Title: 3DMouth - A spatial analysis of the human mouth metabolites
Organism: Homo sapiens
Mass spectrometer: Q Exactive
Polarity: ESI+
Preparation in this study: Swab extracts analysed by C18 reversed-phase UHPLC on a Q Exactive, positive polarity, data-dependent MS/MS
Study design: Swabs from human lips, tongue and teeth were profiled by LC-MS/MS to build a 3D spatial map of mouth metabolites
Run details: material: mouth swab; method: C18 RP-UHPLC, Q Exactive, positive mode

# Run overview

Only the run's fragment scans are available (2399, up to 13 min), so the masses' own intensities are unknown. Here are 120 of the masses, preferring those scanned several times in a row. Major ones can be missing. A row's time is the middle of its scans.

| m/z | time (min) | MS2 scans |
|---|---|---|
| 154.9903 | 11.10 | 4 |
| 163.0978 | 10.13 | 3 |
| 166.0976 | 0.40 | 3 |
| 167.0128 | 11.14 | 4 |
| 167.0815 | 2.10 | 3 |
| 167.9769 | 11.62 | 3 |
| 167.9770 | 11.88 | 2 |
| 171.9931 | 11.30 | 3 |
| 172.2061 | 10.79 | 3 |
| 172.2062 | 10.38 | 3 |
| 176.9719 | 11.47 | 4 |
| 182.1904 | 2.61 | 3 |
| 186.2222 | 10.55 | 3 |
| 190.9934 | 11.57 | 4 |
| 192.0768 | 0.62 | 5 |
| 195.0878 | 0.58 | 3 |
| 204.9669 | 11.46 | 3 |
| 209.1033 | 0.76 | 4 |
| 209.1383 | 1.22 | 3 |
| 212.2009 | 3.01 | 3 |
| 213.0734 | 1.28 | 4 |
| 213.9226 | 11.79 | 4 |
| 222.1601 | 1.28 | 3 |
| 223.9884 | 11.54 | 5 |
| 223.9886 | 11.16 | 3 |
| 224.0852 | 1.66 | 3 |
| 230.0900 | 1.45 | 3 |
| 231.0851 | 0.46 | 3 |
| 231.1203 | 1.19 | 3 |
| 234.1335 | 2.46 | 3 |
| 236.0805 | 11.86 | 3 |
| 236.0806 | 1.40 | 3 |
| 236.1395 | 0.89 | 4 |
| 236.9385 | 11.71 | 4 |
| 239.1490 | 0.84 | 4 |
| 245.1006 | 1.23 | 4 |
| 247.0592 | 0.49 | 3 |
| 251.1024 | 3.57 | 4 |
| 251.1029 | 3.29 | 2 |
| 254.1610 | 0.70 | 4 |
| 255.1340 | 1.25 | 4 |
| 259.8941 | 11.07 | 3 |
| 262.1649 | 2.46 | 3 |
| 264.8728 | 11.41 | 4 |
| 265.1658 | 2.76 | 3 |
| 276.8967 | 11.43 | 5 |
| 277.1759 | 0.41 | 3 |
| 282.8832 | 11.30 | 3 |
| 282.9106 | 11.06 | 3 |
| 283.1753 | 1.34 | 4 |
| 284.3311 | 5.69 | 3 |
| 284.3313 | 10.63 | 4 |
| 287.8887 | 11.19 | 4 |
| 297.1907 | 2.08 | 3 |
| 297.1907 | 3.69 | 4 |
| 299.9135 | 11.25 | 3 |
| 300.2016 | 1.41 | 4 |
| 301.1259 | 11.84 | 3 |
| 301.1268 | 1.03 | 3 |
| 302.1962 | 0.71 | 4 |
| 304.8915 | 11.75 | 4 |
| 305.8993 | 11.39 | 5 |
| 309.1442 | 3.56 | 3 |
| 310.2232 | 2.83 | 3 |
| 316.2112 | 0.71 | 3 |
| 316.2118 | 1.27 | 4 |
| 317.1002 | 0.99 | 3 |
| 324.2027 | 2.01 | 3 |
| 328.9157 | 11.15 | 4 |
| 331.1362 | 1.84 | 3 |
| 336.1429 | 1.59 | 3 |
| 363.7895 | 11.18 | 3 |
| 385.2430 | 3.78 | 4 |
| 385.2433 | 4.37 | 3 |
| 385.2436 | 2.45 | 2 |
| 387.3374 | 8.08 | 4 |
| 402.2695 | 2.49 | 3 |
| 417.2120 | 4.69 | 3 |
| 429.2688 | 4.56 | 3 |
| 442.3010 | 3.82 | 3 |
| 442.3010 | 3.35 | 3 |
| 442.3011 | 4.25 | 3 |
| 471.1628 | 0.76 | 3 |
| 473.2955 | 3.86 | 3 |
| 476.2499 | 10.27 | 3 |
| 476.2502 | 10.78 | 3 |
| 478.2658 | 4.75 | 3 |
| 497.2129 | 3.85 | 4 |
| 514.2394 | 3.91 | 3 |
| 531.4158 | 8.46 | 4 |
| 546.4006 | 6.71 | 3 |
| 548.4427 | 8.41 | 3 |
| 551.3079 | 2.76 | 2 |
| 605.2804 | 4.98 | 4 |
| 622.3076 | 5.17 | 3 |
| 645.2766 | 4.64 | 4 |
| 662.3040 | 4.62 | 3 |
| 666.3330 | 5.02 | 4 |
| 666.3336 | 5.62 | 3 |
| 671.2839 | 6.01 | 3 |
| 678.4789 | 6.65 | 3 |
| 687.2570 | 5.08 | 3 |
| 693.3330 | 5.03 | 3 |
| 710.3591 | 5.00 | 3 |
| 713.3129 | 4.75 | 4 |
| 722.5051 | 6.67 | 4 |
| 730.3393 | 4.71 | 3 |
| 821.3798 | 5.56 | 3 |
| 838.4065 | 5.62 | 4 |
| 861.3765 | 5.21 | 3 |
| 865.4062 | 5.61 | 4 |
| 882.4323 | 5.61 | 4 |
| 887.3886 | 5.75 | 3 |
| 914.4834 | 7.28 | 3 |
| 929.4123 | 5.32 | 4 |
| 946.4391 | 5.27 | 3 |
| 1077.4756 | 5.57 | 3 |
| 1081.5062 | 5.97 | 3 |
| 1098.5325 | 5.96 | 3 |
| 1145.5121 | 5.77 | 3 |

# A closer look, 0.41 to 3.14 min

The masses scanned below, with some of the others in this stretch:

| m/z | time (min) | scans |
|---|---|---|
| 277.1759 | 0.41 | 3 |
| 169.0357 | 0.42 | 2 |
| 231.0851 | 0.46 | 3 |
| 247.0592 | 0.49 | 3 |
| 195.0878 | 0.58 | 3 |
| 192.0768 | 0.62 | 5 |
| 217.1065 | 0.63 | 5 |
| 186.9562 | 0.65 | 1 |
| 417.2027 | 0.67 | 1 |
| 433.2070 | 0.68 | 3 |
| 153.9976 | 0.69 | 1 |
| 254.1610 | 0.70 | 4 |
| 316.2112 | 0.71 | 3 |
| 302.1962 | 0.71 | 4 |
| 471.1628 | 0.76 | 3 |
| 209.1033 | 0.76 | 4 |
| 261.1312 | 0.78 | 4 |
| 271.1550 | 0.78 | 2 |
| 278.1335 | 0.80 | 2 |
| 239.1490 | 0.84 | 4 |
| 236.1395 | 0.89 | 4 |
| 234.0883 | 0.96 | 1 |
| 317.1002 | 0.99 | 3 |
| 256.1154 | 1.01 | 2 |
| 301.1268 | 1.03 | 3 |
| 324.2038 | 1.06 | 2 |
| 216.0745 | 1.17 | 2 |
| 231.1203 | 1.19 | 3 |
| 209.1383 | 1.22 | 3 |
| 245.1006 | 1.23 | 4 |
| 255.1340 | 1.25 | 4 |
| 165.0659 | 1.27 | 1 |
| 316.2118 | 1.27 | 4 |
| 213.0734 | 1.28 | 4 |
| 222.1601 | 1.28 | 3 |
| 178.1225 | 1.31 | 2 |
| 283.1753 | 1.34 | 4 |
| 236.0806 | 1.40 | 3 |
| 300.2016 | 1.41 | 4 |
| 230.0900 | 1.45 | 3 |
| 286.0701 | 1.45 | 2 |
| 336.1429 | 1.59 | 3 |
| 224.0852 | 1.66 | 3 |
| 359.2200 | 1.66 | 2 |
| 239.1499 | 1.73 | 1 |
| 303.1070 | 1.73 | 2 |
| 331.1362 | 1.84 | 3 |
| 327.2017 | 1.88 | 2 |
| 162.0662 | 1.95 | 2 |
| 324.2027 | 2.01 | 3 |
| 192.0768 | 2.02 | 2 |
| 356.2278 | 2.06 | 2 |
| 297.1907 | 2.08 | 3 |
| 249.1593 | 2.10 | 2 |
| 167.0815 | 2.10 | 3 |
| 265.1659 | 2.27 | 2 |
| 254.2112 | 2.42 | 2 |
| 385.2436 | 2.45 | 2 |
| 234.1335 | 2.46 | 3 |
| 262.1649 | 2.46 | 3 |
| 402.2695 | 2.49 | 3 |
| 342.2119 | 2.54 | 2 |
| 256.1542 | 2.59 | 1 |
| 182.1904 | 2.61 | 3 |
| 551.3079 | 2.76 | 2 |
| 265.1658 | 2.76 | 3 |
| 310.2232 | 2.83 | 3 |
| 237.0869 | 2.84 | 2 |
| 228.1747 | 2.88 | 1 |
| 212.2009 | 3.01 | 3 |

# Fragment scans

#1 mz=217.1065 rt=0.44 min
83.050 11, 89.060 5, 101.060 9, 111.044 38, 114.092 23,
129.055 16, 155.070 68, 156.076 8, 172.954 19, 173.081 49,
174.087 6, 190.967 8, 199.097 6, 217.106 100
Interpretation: Composition C10H17O5+; not identified further.
Fragment ions:
m/z 83.050 C5H7O+
m/z 89.060 C4H9O2+
m/z 101.060 C5H9O2+
m/z 111.044 C6H7O2+
m/z 129.055 C6H9O3+
m/z 199.097 C10H15O4+
m/z 217.106 C10H17O5+ precursor

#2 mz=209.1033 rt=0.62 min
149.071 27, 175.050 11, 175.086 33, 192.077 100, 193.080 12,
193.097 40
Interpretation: Likely formula C9H12N4O2 ([M+H]+, ion C9H13N4O2+).
Fragment ions:
m/z 149.071 C8H9N2O+
m/z 192.077 C9H10N3O2+
Possible structures for C9H12N4O2 [M+H]+ (probability):
0.41 [3-(carbamoylamino)-4-methylphenyl]urea, Cc1ccc(NC(N)=O)cc1NC(N)=O
0.03 [3-(carbamoylamino)-2-methylphenyl]urea, Cc1c(NC(N)=O)cccc1NC(N)=O
0.56 other

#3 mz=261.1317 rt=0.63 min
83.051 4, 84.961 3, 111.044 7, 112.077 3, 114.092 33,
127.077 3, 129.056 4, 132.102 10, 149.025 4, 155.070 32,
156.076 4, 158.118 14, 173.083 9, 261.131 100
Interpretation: Tentative composition C10H22NaO6+. Another ion of the same compound would help confirm this.

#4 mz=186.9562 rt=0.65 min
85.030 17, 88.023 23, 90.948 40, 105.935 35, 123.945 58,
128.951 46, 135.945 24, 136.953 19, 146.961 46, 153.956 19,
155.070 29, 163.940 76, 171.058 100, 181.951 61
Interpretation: Likely inorganic or metal-containing ion.

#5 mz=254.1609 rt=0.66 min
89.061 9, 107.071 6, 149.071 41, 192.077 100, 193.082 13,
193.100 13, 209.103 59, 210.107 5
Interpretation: Precursor loses C2H7N to 209.103. Low-mass fragments fit 89.061 C4H9O2+. No confident formula. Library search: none.

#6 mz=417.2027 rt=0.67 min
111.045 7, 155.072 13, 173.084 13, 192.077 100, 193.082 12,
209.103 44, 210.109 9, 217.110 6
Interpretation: Tentative composition C18H25N8O4+. Another ion of the same compound would help confirm this.
Fragment ions:
m/z 111.045 C6H7O2+
m/z 192.077 C9H10N3O2+
m/z 209.103 C9H13N4O2+
m/z 217.110 C11H13N4O+

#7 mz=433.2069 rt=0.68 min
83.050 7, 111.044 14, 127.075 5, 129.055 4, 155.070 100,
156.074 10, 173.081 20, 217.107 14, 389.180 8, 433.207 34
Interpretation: [M+H]+ of C20H32O10; best candidate, uncertain: 1,4,7,14,17,20-hexaoxacyclohexacosane-8,13,21,26-tetrone, O=C1CCCCC(=O)OCCOCCOC(=O)CCCCC(=O)OCCOCCO1. Class: Carboxylic acids and derivatives.
Fragment ions:
m/z 83.050 C5H7O+
m/z 111.044 C6H7O2+
m/z 127.075 C7H11O2+
m/z 129.055 C6H9O3+
m/z 217.107 C10H17O5+
m/z 389.180 C18H29O9+
m/z 433.207 C20H33O10+ precursor
Possible structures for C20H32O10 [M+H]+ (probability):
0.67 1,4,7,14,17,20-hexaoxacyclohexacosane-8,13,21,26-tetrone, O=C1CCCCC(=O)OCCOCCOC(=O)CCCCC(=O)OCCOCCO1
0.33 other

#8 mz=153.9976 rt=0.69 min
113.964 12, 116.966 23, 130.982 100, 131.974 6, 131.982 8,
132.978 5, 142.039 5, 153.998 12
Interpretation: Likely inorganic or metal-containing ion.

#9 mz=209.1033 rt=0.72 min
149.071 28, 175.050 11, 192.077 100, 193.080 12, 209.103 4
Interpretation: Composition C9H13N4O2+; not identified further.
Fragment ions:
m/z 149.071 C8H9N2O+
m/z 192.077 C9H10N3O2+
m/z 209.103 C9H13N4O2+ precursor

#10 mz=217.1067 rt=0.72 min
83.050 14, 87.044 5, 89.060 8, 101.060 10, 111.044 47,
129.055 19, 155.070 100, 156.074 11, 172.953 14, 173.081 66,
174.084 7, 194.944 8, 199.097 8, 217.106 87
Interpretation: Composition C10H17O5+; not identified further.
Fragment ions:
m/z 83.050 C5H7O+
m/z 87.044 C4H7O2+
m/z 89.060 C4H9O2+
m/z 101.060 C5H9O2+
m/z 111.044 C6H7O2+
m/z 129.055 C6H9O3+
m/z 199.097 C10H15O4+
m/z 217.106 C10H17O5+ precursor

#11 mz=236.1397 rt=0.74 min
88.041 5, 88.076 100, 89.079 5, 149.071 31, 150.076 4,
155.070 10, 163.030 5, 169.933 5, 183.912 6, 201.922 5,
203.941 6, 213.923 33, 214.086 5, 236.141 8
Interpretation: Likely formula C12H17N3O2 ([M+H]+, ion C12H18N3O2+).
Fragment ions:
m/z 88.041 C3H6NO2+
m/z 88.076 C4H10NO+
m/z 149.071 C8H9N2O+
m/z 236.141 C12H18N3O2+ precursor
Possible structures for C12H17N3O2 [M+H]+ (probability):
0.23 N-(3-amino-4-methylphenyl)morpholine-4-carboxamide, Cc1ccc(NC(=O)N2CCOCC2)cc1N
0.05 N-(5-amino-2-methylphenyl)morpholine-4-carboxamide, Cc1ccc(N)cc1NC(=O)N1CCOCC1
0.72 other

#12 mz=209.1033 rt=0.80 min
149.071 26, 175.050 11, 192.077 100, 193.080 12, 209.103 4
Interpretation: Composition C9H13N4O2+; not identified further.
Fragment ions:
m/z 149.071 C8H9N2O+
m/z 192.077 C9H10N3O2+
m/z 209.103 C9H13N4O2+ precursor

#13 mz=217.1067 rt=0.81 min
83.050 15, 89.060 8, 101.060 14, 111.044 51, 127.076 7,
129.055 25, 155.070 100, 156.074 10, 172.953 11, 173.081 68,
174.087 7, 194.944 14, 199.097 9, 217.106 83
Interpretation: Composition C10H17O5+; not identified further. May be an in-source fragment.
Fragment ions:
m/z 83.050 C5H7O+
m/z 89.060 C4H9O2+
m/z 101.060 C5H9O2+
m/z 111.044 C6H7O2+
m/z 127.076 C7H11O2+
m/z 129.055 C6H9O3+
m/z 199.097 C10H15O4+
m/z 217.106 C10H17O5+ precursor

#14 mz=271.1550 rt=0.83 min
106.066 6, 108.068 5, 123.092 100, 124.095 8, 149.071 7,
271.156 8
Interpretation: Likely formula C15H18N4O ([M+H]+, ion C15H19N4O+). Class: Benzene and substituted derivatives.
Fragment ions:
m/z 106.066 C7H8N+
m/z 123.092 C7H11N2+
m/z 149.071 C8H9N2O+
m/z 271.156 C15H19N4O+ precursor
Possible structures for C15H18N4O [M+H]+ (probability):
0.12 1,3-bis(5-amino-2-methylphenyl)urea, Cc1ccc(N)cc1NC(=O)Nc1cc(N)ccc1C
0.12 1,3-bis(3-amino-4-methylphenyl)urea, Cc1ccc(NC(=O)Nc2ccc(C)c(N)c2)cc1N
0.06 1,3-bis(3-amino-2-methylphenyl)urea, Cc1c(N)cccc1NC(=O)Nc1cccc(N)c1C
0.04 1-(3-amino-4-methylphenyl)-3-(5-amino-2-methylphenyl)urea, Cc1ccc(NC(=O)Nc2cc(N)ccc2C)cc1N
0.66 other

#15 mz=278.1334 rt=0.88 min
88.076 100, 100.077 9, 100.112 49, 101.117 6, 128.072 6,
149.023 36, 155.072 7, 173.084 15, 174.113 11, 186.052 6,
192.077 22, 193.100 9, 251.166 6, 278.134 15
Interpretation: Low-mass fragments fit 100.112 C6H14N+, 88.076 C4H10NO+. No confident formula. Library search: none.

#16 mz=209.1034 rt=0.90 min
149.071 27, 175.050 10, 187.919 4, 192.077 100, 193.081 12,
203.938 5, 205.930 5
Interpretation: Composition C9H13N4O2+; not identified further.
Fragment ions:
m/z 149.071 C8H9N2O+
m/z 192.077 C9H10N3O2+
Possible structures (probability):
0.19 [3-(carbamoylamino)-4-methylphenyl]urea, Cc1ccc(NC(N)=O)cc1NC(N)=O as [M+H]+
0.06 [3-(carbamoylamino)-2-methylphenyl]urea, Cc1c(NC(N)=O)cccc1NC(N)=O as [M+H]+
0.05 (3-isocyanato-4-methylphenyl)urea, Cc1ccc(NC(N)=O)cc1N=C=O as [M+NH4]+
0.70 other

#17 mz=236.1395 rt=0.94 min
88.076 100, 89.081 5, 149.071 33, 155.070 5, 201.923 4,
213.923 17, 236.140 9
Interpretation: Likely formula C12H17N3O2 ([M+H]+, ion C12H18N3O2+).
Fragment ions:
m/z 88.076 C4H10NO+
m/z 149.071 C8H9N2O+
m/z 236.140 C12H18N3O2+ precursor
Possible structures for C12H17N3O2 [M+H]+ (probability):
0.23 N-(3-amino-4-methylphenyl)morpholine-4-carboxamide, Cc1ccc(NC(=O)N2CCOCC2)cc1N
0.05 N-(5-amino-2-methylphenyl)morpholine-4-carboxamide, Cc1ccc(N)cc1NC(=O)N1CCOCC1
0.72 other

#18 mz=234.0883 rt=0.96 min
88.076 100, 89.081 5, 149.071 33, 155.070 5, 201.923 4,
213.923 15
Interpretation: Low-mass fragments fit 88.076 C4H10NO+. Candidate ion formulas, none certain: C11H12N3O3+, score 0.71. If right, neutral C11H11N3O3, [M+H]+. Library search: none.

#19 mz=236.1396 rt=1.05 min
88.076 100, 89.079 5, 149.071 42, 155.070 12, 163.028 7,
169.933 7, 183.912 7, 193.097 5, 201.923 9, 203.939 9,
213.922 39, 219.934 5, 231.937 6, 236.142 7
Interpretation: Likely formula C12H17N3O2 ([M+H]+, ion C12H18N3O2+).
Fragment ions:
m/z 88.076 C4H10NO+
m/z 149.071 C8H9N2O+
m/z 193.097 C10H13N2O2+
m/z 236.142 C12H18N3O2+ precursor
Possible structures for C12H17N3O2 [M+H]+ (probability):
0.23 N-(3-amino-4-methylphenyl)morpholine-4-carboxamide, Cc1ccc(NC(=O)N2CCOCC2)cc1N
0.05 N-(5-amino-2-methylphenyl)morpholine-4-carboxamide, Cc1ccc(N)cc1NC(=O)N1CCOCC1
0.72 other

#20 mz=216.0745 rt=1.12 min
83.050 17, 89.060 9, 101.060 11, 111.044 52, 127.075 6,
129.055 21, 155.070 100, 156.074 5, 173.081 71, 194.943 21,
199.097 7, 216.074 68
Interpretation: Composition C9H11N3NaO2+; not identified further. Another ion of the same compound would help confirm this.
Fragment ions:
m/z 83.050 C5H7O+
m/z 101.060 C5H9O2+
m/z 111.044 C6H7O2+
m/z 127.075 C7H11O2+
m/z 216.074 C9H11N3NaO2+ precursor

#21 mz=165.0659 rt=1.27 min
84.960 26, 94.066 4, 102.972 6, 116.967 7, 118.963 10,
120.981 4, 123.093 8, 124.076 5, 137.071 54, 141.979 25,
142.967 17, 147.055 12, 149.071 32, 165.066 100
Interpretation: Tentative composition C8H9N2O2+.

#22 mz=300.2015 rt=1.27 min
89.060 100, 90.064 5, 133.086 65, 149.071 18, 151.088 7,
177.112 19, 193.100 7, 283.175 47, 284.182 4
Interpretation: Best structure, with high confidence: Hexaethylene glycol, OCCOCCOCCOCCOCCOCCO (C12H26O7, [M+NH4]+). Class: Organooxygen compounds.
Fragment ions:
m/z 89.060 C4H9O2+ (*CCOCCO)
m/z 283.175 C12H27O7+
Possible structures for C12H26O7 [M+NH4]+ (probability):
0.92 Hexaethylene glycol, OCCOCCOCCOCCOCCOCCO
0.08 other

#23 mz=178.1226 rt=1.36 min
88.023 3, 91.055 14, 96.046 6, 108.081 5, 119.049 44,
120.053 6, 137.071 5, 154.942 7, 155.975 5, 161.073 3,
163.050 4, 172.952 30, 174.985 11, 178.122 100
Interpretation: Composition C11H16NO+; not identified further.
Fragment ions:
m/z 91.055 C7H7+
m/z 96.046 C5H6NO+
m/z 108.081 C7H10N+
m/z 119.049 C8H7O+
m/z 178.122 C11H16NO+ precursor

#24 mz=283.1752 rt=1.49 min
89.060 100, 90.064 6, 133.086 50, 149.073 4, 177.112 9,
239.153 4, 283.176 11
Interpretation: This mass peaks at the same time as that of scan 22, and together they fit one molecule, C12H26O7, as [M+NH4]+ there and [M+H]+ here. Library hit: Hexaethylene glycol; C12H26O7; [M+H]+; OCCOCCOCCOCCOCCOCCO. Class: Organic oxygen compounds / Organooxygen compounds.
Fragment ions:
m/z 89.060 C4H9O2+ (*CCOCCO)
m/z 177.112 C8H17O4+ (*CCOCCOCCOCCO)
m/z 283.176 C12H27O7+ precursor

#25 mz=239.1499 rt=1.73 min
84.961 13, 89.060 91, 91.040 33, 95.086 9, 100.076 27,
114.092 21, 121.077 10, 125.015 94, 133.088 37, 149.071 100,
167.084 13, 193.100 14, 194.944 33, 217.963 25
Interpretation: Composition C10H23O6+; not identified further. May be an in-source fragment. Much of the strong signal is not assigned to this ion.

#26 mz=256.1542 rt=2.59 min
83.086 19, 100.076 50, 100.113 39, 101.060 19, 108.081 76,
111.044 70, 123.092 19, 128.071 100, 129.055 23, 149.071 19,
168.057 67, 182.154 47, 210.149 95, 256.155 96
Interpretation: Likely formula C13H21NO4 ([M+H]+, ion C13H22NO4+).
Fragment ions:
m/z 83.086 C6H11+
m/z 100.076 C5H10NO+
m/z 100.113 C6H14N+
m/z 101.060 C5H9O2+
m/z 108.081 C7H10N+
m/z 111.044 C6H7O2+
m/z 128.071 C6H10NO2+
m/z 129.055 C6H9O3+
m/z 182.154 C11H20NO+
m/z 210.149 C12H20NO2+
m/z 256.155 C13H22NO4+ precursor

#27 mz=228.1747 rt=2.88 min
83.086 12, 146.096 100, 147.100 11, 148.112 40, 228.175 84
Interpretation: Likely formula C16H21N ([M+H]+, ion C16H22N+).
Fragment ions:
m/z 83.086 C6H11+
m/z 146.096 C10H12N+
m/z 148.112 C10H14N+
m/z 228.175 C16H22N+ precursor

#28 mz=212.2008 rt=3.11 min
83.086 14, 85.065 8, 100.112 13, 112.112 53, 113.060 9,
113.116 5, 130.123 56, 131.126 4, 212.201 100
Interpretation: Likely formula C13H25NO ([M+H]+, ion C13H26NO+).
Fragment ions:
m/z 83.086 C6H11+
m/z 85.065 C5H9O+
m/z 100.112 C6H14N+
m/z 112.112 C7H14N+
m/z 130.123 C7H16NO+
m/z 212.201 C13H26NO+ precursor

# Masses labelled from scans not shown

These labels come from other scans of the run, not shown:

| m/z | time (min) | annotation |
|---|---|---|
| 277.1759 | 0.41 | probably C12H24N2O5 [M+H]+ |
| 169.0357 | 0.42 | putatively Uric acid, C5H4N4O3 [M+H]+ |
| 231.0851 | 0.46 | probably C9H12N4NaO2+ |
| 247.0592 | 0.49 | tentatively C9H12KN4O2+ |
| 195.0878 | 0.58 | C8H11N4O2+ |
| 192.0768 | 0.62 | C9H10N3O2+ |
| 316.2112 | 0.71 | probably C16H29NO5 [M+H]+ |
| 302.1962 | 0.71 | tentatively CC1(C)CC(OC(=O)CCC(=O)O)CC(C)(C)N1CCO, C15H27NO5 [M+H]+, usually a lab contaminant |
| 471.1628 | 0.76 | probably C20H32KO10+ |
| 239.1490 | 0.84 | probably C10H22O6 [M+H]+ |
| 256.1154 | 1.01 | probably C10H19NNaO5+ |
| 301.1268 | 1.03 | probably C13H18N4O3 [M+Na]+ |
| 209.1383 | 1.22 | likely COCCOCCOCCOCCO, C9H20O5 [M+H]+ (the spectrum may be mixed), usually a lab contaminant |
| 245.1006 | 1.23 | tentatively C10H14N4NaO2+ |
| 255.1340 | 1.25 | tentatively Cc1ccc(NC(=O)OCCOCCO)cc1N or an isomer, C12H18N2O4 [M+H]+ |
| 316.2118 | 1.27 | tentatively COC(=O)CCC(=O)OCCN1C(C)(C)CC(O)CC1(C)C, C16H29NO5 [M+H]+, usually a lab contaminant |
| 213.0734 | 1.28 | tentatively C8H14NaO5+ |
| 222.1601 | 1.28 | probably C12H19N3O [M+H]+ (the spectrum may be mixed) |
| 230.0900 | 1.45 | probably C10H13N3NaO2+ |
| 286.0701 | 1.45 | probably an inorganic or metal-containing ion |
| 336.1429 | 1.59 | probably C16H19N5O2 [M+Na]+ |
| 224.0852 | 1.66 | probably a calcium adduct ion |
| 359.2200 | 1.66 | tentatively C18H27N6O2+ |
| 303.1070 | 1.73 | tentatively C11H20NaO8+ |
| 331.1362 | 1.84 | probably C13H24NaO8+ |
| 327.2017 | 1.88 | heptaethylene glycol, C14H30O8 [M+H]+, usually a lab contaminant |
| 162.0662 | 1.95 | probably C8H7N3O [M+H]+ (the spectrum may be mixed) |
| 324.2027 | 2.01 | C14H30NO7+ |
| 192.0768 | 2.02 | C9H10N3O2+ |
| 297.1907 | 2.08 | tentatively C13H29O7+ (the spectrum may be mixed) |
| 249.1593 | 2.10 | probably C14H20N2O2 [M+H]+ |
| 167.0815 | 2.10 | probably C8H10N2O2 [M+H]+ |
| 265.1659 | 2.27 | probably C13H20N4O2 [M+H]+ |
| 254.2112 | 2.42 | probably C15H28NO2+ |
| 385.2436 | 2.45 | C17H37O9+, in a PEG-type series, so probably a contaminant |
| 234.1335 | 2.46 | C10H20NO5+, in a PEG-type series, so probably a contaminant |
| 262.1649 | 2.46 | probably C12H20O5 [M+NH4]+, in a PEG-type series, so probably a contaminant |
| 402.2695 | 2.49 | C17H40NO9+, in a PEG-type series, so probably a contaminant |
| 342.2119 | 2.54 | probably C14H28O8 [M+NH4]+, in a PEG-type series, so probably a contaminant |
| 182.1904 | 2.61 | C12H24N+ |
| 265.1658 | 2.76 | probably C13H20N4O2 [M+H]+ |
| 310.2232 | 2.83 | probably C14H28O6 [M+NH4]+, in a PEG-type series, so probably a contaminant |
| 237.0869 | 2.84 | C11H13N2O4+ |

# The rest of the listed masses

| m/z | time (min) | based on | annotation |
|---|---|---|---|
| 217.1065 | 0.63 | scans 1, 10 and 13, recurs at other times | C10H17O5+ (perhaps background, or a peak's tail) |
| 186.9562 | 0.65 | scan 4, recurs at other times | probably an inorganic or metal-containing ion (perhaps background, or a peak's tail) |
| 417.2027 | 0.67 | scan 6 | tentatively C18H25N8O4+ |
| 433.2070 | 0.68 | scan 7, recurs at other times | tentatively 1,4,7,14,17,20-hexaoxacyclohexacosane-8,13,21,26-tetrone, C20H32O10 [M+H]+, usually a lab contaminant (perhaps background, or a peak's tail) |
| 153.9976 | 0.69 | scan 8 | probably an inorganic or metal-containing ion |
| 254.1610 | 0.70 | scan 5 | unassigned |
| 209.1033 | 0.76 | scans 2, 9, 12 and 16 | probably C9H12N4O2 [M+H]+ |
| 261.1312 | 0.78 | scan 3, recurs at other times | tentatively C10H22NaO6+ (perhaps background, or a peak's tail) |
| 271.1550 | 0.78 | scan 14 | probably C15H18N4O [M+H]+ |
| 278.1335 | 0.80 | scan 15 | unassigned |
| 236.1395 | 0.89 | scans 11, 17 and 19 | probably C12H17N3O2 [M+H]+ |
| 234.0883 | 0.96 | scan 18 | unassigned |
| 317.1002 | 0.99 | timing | probably [M+K]+ of the molecule that gives 301.1268 (C13H18N4O3) |
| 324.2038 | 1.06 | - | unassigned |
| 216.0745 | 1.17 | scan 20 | probably C9H11N3NaO2+ |
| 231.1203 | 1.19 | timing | probably [M+Na]+ of the molecule that gives 209.1383 (likely COCCOCCOCCOCCO), usually a lab contaminant |
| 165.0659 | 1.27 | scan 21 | tentatively C8H9N2O2+ |
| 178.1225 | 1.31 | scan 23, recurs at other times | C11H16NO+ (perhaps background, or a peak's tail) |
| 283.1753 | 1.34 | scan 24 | putatively Hexaethylene glycol, C12H26O7 [M+H]+, usually a lab contaminant |
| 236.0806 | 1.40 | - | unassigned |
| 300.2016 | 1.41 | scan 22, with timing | probably [M+NH4]+ of the molecule that gives 283.1753 (putatively Hexaethylene glycol), usually a lab contaminant |
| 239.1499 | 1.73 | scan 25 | probably C10H23O6+ (the spectrum may be mixed) |
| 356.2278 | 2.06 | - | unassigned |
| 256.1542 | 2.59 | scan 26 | probably C13H21NO4 [M+H]+ |
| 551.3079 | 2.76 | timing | probably [2M+Na]+ of the molecule that gives 265.1658 (C13H20N4O2) |
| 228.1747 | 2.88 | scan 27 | probably C16H21N [M+H]+ |
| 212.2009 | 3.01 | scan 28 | probably C13H25NO [M+H]+ |

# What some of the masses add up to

- At 1.03 min, 2 masses probably come from one molecule, C13H18N4O3: 301.1268 [M+Na]+ and 317.1002 [M+K]+.
- At 1.22 min, 2 masses probably come from one molecule, likely COCCOCCOCCOCCO (C9H20O5), usually a lab contaminant: 209.1383 [M+H]+ and 231.1203 [M+Na]+.
- At 1.34 min, 2 masses probably come from one molecule, putatively Hexaethylene glycol (C12H26O7), usually a lab contaminant: 283.1753 [M+H]+ and 300.2016 [M+NH4]+.
- At 2.76 min, 2 masses probably come from one molecule, C13H20N4O2: 265.1658 [M+H]+ and 551.3079 [2M+Na]+.